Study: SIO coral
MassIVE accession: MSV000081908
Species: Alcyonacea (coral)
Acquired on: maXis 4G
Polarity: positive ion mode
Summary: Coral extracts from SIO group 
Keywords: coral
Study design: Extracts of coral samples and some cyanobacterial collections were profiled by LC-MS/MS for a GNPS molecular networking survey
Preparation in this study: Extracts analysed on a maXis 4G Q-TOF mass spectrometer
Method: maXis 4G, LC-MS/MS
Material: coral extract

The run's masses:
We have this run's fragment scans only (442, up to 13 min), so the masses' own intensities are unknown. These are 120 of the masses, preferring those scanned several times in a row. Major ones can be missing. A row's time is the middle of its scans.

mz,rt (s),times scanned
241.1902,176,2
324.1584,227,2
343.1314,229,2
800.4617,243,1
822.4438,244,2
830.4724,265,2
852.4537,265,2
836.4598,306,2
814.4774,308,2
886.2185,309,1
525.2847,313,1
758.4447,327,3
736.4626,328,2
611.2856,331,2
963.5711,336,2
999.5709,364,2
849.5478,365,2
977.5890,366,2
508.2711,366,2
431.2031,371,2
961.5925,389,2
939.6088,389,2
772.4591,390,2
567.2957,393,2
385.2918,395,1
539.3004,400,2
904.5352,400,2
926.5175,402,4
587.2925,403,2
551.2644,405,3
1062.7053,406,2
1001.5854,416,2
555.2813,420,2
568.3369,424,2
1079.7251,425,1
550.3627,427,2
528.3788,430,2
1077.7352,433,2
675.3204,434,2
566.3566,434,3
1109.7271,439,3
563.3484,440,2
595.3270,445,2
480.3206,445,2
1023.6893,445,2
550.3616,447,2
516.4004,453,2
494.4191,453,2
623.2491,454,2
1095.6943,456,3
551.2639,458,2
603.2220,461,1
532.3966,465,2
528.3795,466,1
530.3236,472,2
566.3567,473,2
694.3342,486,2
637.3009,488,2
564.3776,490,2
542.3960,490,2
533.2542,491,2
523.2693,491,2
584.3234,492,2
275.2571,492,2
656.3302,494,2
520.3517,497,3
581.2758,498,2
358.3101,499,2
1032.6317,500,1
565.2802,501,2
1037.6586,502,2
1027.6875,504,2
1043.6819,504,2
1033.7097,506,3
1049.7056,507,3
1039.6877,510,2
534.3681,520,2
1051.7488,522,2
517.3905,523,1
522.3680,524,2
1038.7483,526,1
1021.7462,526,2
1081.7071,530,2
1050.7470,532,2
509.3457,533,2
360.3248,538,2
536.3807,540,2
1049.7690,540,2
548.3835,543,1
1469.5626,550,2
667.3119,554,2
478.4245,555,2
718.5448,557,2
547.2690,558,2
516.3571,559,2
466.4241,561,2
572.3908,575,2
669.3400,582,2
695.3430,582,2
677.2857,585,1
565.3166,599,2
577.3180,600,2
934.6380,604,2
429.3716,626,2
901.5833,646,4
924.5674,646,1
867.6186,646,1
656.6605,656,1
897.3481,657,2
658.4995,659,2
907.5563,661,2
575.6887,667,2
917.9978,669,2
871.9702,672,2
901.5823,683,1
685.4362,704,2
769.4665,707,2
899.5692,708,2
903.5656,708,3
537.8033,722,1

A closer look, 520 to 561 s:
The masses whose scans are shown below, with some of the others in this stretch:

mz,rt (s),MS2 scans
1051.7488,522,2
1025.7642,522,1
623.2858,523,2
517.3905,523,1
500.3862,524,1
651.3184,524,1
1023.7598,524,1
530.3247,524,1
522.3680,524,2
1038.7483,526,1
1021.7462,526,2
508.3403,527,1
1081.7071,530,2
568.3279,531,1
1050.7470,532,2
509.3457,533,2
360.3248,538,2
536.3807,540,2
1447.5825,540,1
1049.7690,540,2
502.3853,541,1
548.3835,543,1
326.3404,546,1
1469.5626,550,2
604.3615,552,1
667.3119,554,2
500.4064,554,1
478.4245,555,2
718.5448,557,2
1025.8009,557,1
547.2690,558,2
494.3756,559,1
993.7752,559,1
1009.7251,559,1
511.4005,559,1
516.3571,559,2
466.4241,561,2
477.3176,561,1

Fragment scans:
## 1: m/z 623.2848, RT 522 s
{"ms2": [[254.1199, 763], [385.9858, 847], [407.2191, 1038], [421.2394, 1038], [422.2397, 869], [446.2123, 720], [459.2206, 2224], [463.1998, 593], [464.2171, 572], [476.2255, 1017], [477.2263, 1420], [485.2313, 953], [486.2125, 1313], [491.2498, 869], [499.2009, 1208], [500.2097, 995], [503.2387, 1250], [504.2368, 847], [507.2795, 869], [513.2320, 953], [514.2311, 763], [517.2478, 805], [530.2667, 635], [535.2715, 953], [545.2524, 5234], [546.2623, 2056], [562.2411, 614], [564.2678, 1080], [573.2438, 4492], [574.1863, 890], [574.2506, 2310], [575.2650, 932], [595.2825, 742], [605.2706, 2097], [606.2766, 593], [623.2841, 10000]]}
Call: C36H39N4O6+; most likely C36H38N4O6 as [M+H]+. No structure assigned. Estimated probability 0.90. Class: Tetrapyrroles and derivatives. A better scan would help confirm this.
Fragment ions: m/z 446.2123 C31H28NO2+; m/z 459.2206 C23H31N4O6+; m/z 463.1998 C30H27N2O3+; m/z 464.2171 C26H30N3O5+; m/z 476.2255 C35H28N2+•; m/z 477.2263 C30H29N4O2+; m/z 486.2125 C29H30N2O5+•; m/z 491.2498 C29H35N2O5+; m/z 499.2009 C33H27N2O3+; m/z 500.2097 C33H28N2O3+•; m/z 503.2387 C31H35O6+; m/z 504.2368 C30H34NO6+; m/z 514.2311 C30H32N3O5+; m/z 517.2478 C34H33N2O3+; m/z 535.2715 C33H35N4O3+ (loss of C3H4O3); m/z 545.2524 C34H33N4O3+ (loss of C2H6O3); m/z 575.2650 C35H35N4O4+ (loss of CH4O2); m/z 605.2706 C36H37N4O5+ (loss of H2O); m/z 623.2841 C36H39N4O6+ precursor

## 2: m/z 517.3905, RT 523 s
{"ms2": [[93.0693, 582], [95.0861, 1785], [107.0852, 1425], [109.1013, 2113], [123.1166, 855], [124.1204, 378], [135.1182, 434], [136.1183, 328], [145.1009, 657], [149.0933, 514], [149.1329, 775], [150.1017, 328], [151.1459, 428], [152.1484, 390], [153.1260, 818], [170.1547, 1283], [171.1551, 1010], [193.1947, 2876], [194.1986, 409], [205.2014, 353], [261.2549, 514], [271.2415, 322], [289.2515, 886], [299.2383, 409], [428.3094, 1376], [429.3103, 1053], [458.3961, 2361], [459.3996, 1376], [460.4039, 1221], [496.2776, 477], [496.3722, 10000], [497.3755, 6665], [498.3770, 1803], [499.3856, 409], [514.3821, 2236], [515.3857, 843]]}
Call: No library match. No confident formula. Low-mass fragments fit 145.1009 C11H13+, 123.1166 C9H15+, 109.1013 C8H13+, 107.0852 C8H11+, 93.0693 C7H9+.

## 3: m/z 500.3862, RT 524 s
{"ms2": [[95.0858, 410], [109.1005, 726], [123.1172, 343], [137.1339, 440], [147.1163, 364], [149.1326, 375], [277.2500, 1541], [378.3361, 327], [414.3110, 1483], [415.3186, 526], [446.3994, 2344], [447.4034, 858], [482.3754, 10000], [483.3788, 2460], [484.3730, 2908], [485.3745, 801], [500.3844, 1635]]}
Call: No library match. No confident formula. Mass differences fit H2O to 482.3754. Low-mass fragments fit 109.1005 C8H13+.

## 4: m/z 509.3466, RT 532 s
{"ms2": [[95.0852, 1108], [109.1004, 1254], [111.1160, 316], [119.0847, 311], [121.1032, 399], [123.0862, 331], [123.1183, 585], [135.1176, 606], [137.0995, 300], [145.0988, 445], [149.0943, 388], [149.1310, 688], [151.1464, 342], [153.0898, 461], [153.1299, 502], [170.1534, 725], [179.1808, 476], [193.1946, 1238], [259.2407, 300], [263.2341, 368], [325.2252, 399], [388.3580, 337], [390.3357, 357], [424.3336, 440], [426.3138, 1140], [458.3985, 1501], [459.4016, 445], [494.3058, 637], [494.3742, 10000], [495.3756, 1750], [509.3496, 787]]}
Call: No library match. No confident formula. Low-mass fragments fit 109.1004 C8H13+, 95.0852 C7H11+.

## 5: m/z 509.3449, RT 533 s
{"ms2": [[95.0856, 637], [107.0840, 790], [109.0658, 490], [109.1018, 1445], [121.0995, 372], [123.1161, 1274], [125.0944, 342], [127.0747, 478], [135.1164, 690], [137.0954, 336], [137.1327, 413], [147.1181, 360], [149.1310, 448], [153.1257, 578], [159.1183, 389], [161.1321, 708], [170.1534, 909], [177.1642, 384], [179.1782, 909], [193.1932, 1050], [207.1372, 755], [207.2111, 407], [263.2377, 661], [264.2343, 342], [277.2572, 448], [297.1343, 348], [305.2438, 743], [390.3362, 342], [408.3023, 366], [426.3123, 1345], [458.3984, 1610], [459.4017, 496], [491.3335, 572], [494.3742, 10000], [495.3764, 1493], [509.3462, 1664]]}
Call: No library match. No confident formula. Low-mass fragments fit 161.1321 C12H17+, 135.1164 C10H15+, 123.1161 C9H15+, 95.0856 C7H11+.

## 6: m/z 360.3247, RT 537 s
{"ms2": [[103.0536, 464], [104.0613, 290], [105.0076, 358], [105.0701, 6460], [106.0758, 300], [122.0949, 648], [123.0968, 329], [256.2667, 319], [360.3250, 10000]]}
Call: Ion formula C24H42NO+; adduct and structure open. Estimated probability 1.00. Class: Fatty Acyls.
Fragment ions: m/z 103.0536 C8H7+; m/z 105.0701 C8H9+; m/z 360.3250 C24H42NO+ precursor

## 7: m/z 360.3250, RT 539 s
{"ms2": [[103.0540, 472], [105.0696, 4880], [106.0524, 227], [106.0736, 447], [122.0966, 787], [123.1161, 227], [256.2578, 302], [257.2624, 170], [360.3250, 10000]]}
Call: Likely C16 0 N-Acyl 2-phenylethylamine, CCCCCCCCCCCCCCCC(=O)NCCc1ccccc1 or a close isomer (C24H41NO, [M+H]+). Estimated probability 0.80. Class: Fatty Acyls.
Fragment ions: m/z 103.0540 C8H7+; m/z 105.0696 C8H9+; m/z 122.0966 C8H12N+; m/z 123.1161 C9H15+; m/z 360.3250 C24H42NO+ precursor

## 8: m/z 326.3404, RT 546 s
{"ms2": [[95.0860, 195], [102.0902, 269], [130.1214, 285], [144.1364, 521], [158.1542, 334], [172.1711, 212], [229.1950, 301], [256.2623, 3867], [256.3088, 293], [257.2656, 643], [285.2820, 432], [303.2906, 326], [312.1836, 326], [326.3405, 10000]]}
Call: Likely amylamine-C16:0, CCCCCCCCCCCCCCCC(=O)NCCCCC or a close isomer (C21H43NO, [M+H]+). A better scan would help confirm this. Estimated probability 0.75.
Candidates for C21H43NO [M+H]+, with the chance of each: amylamine-C16:0, CCCCCCCCCCCCCCCC(=O)NCCCCC, p=25%; N-dodecylnonanamide, CCCCCCCCCCCCNC(=O)CCCCCCCC, p=5%; N-(3-methylbutyl)hexadecanamide, CCCCCCCCCCCCCCCC(=O)NCCC(C)C, p=3%; other, p=67%
Fragment ions: m/z 95.0860 C7H11+; m/z 102.0902 C5H12NO+; m/z 130.1214 C7H16NO+; m/z 158.1542 C9H20NO+; m/z 256.2623 C16H34NO+ (loss of C5H10); m/z 326.3405 C21H44NO+ precursor

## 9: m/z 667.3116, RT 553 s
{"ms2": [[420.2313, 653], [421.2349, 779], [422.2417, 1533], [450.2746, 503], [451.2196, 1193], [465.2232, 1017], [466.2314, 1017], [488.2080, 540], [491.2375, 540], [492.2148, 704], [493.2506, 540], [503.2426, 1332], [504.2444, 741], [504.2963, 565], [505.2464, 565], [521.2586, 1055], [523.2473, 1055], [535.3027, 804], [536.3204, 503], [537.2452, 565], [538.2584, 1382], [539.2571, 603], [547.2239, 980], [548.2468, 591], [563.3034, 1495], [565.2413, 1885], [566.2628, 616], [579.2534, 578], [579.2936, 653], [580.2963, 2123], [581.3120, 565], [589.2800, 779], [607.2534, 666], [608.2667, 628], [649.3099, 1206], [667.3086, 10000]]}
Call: C38H43N4O7+; most likely C38H42N4O7 as [M+H]+. No structure assigned. A better scan would help confirm this. Estimated probability 0.87.
Candidates for C38H42N4O7 [M+H]+, with the chance of each: C=Cc1c(C)c2cc3nc(c4c5nc(cc6[nH]c(cc1[nH]2)c(C)c6CC)C(C)=C5C(=O)OC4(O)C(=O)OCC)C(CCC(=O)OCC)C3C, p=36%; COC(=O)CCC1=C(C)C2=NC1=CC1=NC(=Cc3[nH]c(c(=C(C)O)c3C)=CC3=NC(=C2)C(CCC(=O)OC)=C3C)C(C)=C1CCC(=O)OC, p=5%; CCOC(=O)CC(O)=c1c(C)c2[nH]c1=CC1=NC(=CC3=NC(=CC4=NC(=C2)C(C)=C4CCC(=O)OC)C(CCC(=O)OC)=C3C)C(C)=C1C, p=3%; other, p=56%
Fragment ions: m/z 420.2313 C30H30NO+; m/z 421.2349 C27H33O4+; m/z 422.2417 C25H32N3O3+; m/z 450.2746 C27H36N3O3+; m/z 466.2314 C26H32N3O5+; m/z 492.2148 C32H30NO4+; m/z 504.2444 C36H30N3+; m/z 505.2464 C33H33N2O3+; m/z 521.2586 C37H33N2O+; m/z 538.2584 C34H36NO5+; m/z 539.2571 C36H33N3O2+•; m/z 563.3034 C37H41NO4+•; m/z 565.2413 C33H33N4O5+; m/z 566.2628 C34H36N3O5+; m/z 579.2936 C35H39N4O4+ (loss of C3H4O3); m/z 581.3120 C35H41N4O4+ (loss of C3H2O3); m/z 589.2800 C36H37N4O4+ (loss of C2H6O3); m/z 607.2534 C35H35N4O6+ (loss of C3H8O); m/z 667.3086 C38H43N4O7+ precursor

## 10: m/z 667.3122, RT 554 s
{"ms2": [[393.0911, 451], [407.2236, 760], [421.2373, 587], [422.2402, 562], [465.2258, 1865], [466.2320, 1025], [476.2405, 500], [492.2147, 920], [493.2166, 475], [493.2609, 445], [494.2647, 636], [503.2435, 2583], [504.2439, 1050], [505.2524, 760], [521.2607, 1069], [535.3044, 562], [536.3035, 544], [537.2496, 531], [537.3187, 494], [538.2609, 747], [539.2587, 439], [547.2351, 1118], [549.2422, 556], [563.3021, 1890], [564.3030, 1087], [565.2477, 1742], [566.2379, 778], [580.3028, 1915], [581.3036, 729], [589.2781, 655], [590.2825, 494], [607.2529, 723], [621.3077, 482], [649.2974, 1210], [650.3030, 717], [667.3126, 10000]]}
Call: Ion formula probably C38H43N4O7+. Estimated probability 0.67.
Candidates for C38H42N4O7 [M+H]+, with the chance of each: CCCOC(=O)CCC1C2=NC(=CC3=NC(=CC4=NC(=CC5=NC6=C2C(O)(C(=O)OC)OC(=O)C6=C5C)C(CC)=C4C)C(CC)=C3C)C1C (in silico), p=10%; other, p=90%
Fragment ions: m/z 466.2320 C26H32N3O5+; m/z 476.2405 C29H34NO5+; m/z 492.2147 C32H30NO4+; m/z 493.2166 C36H29O2+; m/z 521.2607 C30H37N2O6+; m/z 536.3035 C35H40N2O3+•; m/z 537.3187 C34H41N4O2+; m/z 538.2609 C37H34N2O2+•; m/z 539.2587 C29H37N3O7+•; m/z 547.2351 C33H31N4O4+; m/z 563.3021 C35H39N4O3+; m/z 566.2379 C34H34N2O6+•; m/z 589.2781 C36H37N4O4+ (loss of C2H6O3); m/z 590.2825 C33H40N3O7+ (loss of C5H3N); m/z 607.2529 C35H35N4O6+ (loss of C3H8O); m/z 621.3077 C37H41N4O5+ (loss of CH2O2); m/z 649.2974 C38H41N4O6+ (loss of H2O); m/z 667.3126 C38H43N4O7+ precursor

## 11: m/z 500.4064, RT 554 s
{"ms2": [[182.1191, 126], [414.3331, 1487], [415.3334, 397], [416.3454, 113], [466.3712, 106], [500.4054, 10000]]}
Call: Ion formula C30H55NNaO3+; adduct and structure open. Another ion of the same compound would help confirm this. Estimated probability 0.97.

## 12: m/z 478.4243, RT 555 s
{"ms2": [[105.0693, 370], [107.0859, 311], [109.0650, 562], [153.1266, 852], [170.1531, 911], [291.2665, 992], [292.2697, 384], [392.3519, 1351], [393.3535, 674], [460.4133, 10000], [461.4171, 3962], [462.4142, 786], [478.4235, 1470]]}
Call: Ion formula C30H56NO3+; adduct and structure open. Estimated probability 0.99.
Fragment ions: m/z 109.0650 C7H9O+; m/z 153.1266 C10H17O+; m/z 170.1531 C10H20NO+; m/z 291.2665 C20H35O+; m/z 392.3519 C25H46NO2+ (loss of C5H10O); m/z 460.4133 C30H54NO2+ (loss of H2O); m/z 478.4235 C30H56NO3+ precursor

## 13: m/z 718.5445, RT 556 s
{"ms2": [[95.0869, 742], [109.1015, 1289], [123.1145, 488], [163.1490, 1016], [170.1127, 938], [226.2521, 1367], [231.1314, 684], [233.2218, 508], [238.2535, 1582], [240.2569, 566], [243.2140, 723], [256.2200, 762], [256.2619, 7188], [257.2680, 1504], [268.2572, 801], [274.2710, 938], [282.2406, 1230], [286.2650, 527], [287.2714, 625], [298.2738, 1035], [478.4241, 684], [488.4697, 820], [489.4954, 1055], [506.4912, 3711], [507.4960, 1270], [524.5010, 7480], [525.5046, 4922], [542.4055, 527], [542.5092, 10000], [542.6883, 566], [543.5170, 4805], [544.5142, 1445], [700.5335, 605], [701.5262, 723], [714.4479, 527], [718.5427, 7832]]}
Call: Ion formula probably C39H76NO10+. A better scan would help confirm this.

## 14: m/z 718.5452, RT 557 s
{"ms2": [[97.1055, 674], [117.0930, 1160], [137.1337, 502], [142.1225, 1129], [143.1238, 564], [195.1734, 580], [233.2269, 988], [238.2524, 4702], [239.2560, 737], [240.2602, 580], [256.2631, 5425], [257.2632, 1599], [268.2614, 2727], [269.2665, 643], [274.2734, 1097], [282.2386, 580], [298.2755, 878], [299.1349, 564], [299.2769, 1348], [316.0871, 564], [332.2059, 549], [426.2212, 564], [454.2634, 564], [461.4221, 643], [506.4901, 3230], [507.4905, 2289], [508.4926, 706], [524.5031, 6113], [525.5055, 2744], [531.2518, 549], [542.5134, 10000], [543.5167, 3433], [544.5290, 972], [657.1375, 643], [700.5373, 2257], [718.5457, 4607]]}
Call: Ion formula probably C39H76NO10+. Estimated probability 0.83.
Fragment ions: m/z 142.1225 C8H16NO+; m/z 195.1734 C13H23O+; m/z 238.2524 C16H32N+; m/z 256.2631 C16H34NO+; m/z 268.2614 C17H34NO+; m/z 274.2734 C16H36NO2+; m/z 332.2059 C16H30NO6+; m/z 454.2634 C20H40NO10+; m/z 506.4901 C33H64NO2+; m/z 507.4905 C37H63+; m/z 524.5031 C33H66NO3+; m/z 542.5134 C33H68NO4+; m/z 544.5290 C33H70NO4+; m/z 700.5373 C39H74NO9+ (loss of H2O); m/z 718.5457 C39H76NO10+ precursor

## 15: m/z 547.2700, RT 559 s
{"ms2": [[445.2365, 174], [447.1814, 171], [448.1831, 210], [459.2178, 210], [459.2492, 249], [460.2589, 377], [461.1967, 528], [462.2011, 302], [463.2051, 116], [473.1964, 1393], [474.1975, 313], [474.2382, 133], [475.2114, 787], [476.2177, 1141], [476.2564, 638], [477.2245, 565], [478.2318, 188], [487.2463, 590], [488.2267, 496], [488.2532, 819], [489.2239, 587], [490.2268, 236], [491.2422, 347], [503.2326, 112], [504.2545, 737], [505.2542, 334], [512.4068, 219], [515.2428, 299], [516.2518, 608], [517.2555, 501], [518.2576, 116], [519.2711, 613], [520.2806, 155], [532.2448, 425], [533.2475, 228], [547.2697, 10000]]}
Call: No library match. Candidate ion formulas, none certain: C33H39O7+ 0.15; C28H44NaO7S+ 0.10. Mass differences fit CH4O to 515.2428, C2H4O2 to 487.2463.

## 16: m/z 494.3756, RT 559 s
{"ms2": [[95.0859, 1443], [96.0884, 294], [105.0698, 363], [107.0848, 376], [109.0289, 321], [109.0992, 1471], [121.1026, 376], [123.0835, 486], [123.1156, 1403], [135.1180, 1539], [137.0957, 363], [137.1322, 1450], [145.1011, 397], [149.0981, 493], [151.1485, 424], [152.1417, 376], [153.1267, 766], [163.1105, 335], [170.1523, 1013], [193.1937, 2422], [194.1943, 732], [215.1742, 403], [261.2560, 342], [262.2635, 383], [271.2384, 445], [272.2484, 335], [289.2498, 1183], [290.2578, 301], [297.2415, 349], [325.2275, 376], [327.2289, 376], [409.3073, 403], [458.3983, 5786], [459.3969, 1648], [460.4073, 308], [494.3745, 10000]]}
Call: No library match. No confident formula. Mass differences fit HCl to 458.3983. Low-mass fragments fit 151.1485 C11H19+, 145.1011 C11H13+, 137.1322 C10H17+, 137.0957 C9H13O+, 123.1156 C9H15+, 107.0848 C8H11+, 105.0698 C8H9+, 95.0859 C7H11+.

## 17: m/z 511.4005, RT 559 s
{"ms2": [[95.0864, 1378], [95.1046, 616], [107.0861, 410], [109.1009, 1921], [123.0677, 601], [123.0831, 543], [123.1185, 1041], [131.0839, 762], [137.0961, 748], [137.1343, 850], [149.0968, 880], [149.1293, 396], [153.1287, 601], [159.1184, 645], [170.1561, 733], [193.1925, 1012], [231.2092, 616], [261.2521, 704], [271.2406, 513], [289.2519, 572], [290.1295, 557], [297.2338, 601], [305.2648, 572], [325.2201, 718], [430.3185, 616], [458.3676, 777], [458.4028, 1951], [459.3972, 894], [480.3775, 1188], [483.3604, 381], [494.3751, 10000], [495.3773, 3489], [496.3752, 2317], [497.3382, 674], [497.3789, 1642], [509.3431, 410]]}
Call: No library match. No confident formula. Mass differences fit NH3 to 494.3751. Low-mass fragments fit 137.0961 C9H13O+, 109.1009 C8H13+.

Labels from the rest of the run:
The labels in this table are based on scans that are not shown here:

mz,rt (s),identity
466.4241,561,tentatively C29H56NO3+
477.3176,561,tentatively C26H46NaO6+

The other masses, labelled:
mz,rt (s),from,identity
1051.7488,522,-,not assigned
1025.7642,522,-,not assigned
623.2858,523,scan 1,probably C36H38N4O6 [M+H]+
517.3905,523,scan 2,not assigned
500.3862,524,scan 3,not assigned
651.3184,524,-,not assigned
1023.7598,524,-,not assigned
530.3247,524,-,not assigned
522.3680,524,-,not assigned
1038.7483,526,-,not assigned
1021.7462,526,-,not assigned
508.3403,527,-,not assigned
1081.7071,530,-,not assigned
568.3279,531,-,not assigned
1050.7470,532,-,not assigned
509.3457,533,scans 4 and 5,not assigned
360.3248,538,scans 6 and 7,"likely C16 0 N-Acyl 2-phenylethylamine or an isomer, C24H41NO [M+H]+"
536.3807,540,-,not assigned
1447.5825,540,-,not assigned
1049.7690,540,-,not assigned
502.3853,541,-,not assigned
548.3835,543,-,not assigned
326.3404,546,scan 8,"likely amylamine-C16:0 or an isomer, C21H43NO [M+H]+, usually a lab contaminant"
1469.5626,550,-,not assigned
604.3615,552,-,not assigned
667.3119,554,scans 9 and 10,probably C38H42N4O7 [M+H]+
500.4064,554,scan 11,probably C30H55NNaO3+
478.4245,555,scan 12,C30H56NO3+
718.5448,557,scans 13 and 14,tentatively C39H76NO10+
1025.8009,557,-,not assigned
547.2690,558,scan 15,not assigned
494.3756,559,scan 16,not assigned
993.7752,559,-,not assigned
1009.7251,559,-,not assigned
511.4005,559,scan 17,not assigned
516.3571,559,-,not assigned